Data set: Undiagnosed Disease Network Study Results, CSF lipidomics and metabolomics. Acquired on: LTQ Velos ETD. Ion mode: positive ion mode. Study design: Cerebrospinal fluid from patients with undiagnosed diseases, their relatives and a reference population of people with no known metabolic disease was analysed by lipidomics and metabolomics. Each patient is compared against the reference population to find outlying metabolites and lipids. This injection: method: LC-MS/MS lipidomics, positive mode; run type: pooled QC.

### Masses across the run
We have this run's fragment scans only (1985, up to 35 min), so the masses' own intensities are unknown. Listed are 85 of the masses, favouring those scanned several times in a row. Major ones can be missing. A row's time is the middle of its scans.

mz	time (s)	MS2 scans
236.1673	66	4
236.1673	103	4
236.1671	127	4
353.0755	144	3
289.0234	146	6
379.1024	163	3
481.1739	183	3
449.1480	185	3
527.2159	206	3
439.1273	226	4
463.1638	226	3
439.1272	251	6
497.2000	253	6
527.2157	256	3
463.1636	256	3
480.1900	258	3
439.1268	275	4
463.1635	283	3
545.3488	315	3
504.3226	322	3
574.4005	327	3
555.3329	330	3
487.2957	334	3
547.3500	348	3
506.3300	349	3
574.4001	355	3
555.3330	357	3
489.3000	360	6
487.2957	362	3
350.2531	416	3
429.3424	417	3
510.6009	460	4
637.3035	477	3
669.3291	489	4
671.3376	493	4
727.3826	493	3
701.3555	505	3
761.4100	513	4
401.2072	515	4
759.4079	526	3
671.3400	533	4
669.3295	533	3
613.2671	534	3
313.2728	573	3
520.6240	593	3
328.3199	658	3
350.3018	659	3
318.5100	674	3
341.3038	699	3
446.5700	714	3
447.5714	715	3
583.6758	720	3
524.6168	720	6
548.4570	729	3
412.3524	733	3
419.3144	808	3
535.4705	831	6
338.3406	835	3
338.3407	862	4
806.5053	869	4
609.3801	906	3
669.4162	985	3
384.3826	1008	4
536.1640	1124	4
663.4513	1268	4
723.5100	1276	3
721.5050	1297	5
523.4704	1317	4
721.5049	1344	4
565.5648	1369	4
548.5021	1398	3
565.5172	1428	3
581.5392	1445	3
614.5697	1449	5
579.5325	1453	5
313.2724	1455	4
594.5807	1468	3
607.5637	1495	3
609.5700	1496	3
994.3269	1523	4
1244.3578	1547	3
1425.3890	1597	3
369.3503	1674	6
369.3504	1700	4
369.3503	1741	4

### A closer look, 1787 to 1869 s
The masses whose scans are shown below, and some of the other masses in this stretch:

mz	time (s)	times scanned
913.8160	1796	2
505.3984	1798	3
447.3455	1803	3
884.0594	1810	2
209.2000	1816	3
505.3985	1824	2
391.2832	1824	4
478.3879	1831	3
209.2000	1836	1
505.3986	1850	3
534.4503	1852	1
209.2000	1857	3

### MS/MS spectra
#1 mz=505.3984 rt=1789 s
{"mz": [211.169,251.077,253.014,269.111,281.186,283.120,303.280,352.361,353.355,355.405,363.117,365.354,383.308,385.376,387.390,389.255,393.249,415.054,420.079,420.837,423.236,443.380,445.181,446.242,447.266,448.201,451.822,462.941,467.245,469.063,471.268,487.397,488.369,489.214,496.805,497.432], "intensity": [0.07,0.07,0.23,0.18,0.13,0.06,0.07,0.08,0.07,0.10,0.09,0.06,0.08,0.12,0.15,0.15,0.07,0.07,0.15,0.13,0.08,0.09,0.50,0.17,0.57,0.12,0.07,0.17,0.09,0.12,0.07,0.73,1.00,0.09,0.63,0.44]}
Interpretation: Mass differences fit NH3 to 488.369. Ion formula probably C30H53N2O4+. This scan alone may not settle the call.

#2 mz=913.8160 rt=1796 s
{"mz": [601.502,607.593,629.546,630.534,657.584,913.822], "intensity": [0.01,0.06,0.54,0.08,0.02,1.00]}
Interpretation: C57H110NaO6+; most likely C57H110O6 as [M+Na]+. No structure assigned. Estimated probability 0.91. Likely class: Glycerolipids. This scan alone may not settle the call.

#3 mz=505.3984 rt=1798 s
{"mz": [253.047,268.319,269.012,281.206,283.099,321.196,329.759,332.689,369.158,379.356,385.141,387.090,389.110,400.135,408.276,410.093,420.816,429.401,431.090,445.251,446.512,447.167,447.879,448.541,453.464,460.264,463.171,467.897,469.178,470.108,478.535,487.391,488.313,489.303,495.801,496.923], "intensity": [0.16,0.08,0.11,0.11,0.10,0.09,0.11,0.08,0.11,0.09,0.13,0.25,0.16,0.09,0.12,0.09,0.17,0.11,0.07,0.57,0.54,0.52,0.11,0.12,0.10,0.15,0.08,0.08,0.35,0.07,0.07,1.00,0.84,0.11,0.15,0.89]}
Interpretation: Ion formula probably C30H53N2O4+. This scan alone may not settle the call. Some main peaks are unassigned, so the spectrum may be mixed.

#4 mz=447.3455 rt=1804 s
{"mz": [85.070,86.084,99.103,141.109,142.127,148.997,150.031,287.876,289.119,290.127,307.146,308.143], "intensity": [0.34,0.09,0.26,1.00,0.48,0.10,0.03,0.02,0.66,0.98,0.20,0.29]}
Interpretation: Ion formula probably C28H47O4+. This scan alone may not settle the call. Some main peaks are unassigned, so the spectrum may be mixed.

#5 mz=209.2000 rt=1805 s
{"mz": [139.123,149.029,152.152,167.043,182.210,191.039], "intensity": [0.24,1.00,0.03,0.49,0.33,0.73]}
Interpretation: Likely siloxane background ion. This scan alone may not settle the call. Estimated probability 0.93.

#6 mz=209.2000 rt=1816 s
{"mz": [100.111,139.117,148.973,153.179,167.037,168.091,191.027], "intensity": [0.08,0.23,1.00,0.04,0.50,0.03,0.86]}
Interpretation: Likely siloxane background ion. This scan alone may not settle the call. Estimated probability 0.93.

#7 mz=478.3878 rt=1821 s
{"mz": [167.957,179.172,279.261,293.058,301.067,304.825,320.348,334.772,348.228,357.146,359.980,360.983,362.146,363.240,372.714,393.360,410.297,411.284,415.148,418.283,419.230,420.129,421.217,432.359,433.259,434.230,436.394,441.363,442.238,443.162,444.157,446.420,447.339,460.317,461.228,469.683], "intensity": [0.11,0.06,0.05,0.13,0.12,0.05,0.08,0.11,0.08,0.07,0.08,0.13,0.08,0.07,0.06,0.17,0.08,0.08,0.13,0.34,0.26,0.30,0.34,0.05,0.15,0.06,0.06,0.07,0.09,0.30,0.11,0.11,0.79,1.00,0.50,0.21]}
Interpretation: Ion formula probably C29H52NO4+. This scan alone may not settle the call. Some main peaks are unassigned, so the spectrum may be mixed.

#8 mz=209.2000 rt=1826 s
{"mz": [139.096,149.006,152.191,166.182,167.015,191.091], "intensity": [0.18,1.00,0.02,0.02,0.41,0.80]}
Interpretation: Likely siloxane background ion. This scan alone may not settle the call. Estimated probability 0.93.

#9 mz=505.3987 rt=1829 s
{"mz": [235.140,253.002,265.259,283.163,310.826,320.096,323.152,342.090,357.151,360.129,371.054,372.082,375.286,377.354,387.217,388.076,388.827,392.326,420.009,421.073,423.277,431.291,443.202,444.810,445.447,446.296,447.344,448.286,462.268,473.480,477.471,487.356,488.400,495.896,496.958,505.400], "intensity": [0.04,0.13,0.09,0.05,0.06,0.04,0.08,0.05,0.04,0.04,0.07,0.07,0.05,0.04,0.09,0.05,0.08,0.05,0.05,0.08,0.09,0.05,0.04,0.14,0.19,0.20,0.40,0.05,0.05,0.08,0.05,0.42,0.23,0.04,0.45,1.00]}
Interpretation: Ion formula probably C30H53N2O4+. This scan alone may not settle the call.

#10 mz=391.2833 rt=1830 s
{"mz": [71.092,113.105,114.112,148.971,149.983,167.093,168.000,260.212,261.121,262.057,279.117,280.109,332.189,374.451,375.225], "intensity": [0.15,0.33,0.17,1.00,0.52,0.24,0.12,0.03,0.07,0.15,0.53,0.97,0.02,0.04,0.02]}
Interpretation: Ion formula probably C24H39O4+. This scan alone may not settle the call. Some main peaks are unassigned, so the spectrum may be mixed.

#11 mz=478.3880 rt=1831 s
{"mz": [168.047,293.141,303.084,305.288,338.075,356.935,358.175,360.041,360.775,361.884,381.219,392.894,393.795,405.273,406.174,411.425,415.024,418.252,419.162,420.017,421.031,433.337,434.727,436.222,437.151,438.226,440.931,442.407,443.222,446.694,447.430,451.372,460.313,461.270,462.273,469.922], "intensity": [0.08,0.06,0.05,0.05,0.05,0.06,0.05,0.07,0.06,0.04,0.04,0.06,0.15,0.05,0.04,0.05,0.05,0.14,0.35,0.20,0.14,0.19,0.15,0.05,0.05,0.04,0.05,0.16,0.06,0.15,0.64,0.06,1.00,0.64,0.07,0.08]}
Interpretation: Ion formula probably C29H52NO4+. This scan alone may not settle the call. Some main peaks are unassigned, so the spectrum may be mixed.

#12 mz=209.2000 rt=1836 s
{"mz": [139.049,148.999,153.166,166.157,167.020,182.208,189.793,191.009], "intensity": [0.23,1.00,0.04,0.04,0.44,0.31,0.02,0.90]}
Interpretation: Likely siloxane background ion. This scan alone may not settle the call. Estimated probability 0.93.

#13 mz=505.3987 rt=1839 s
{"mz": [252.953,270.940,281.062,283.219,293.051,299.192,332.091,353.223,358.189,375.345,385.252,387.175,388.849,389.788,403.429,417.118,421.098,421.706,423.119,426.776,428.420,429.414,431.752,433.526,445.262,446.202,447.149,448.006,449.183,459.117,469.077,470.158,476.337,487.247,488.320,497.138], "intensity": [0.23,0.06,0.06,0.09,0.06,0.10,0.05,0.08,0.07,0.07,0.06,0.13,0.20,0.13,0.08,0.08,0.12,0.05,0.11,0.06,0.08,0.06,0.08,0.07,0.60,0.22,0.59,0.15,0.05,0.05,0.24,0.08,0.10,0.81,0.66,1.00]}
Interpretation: Ion formula probably C30H53N2O4+. This scan alone may not settle the call. Some main peaks are unassigned, so the spectrum may be mixed.

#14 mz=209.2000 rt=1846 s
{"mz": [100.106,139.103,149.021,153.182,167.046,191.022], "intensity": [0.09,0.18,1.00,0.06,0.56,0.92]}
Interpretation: Likely siloxane background ion. This scan alone may not settle the call. Estimated probability 0.87.

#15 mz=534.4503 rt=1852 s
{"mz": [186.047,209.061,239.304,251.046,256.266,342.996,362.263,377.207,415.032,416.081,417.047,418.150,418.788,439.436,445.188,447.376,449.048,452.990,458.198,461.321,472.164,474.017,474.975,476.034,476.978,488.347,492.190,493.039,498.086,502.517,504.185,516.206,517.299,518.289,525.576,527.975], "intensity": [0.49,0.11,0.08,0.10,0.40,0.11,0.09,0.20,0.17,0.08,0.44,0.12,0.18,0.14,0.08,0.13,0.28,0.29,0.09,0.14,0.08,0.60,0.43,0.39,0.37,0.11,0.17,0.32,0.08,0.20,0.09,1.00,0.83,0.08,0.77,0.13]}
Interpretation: Ion formula probably C33H60NO4+. This scan alone may not settle the call. Some main peaks are unassigned, so the spectrum may be mixed.

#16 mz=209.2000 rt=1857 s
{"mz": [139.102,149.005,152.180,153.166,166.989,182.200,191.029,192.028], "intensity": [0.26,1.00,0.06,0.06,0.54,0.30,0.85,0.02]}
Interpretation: Likely siloxane background ion. This scan alone may not settle the call. Estimated probability 0.93.

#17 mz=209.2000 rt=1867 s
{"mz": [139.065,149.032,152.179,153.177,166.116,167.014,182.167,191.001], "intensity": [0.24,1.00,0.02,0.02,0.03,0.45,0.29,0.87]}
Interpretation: Likely siloxane background ion. This scan alone may not settle the call. Estimated probability 0.93.

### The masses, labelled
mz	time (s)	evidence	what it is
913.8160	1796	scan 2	probably C57H110O6 [M+Na]+
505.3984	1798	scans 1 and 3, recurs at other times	tentatively C30H53N2O4+ (perhaps background, or a peak's tail)
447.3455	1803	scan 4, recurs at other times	tentatively C28H47O4+ (the spectrum may be mixed) (perhaps background, or a peak's tail)
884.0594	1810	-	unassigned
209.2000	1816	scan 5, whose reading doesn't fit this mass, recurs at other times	unassigned (perhaps background, or a peak's tail)
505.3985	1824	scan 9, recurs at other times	tentatively C30H53N2O4+ (perhaps background, or a peak's tail)
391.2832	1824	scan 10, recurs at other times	tentatively C24H39O4+ (the spectrum may be mixed) (perhaps background, or a peak's tail)
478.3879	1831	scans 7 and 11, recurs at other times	tentatively C29H52NO4+ (the spectrum may be mixed) (perhaps background, or a peak's tail)
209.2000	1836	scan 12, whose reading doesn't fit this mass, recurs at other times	unassigned (perhaps background, or a peak's tail)
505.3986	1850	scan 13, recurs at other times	tentatively C30H53N2O4+ (the spectrum may be mixed) (perhaps background, or a peak's tail)
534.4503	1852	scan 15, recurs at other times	tentatively C33H60NO4+ (the spectrum may be mixed) (perhaps background, or a peak's tail)
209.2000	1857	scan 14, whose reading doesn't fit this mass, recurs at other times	unassigned (perhaps background, or a peak's tail)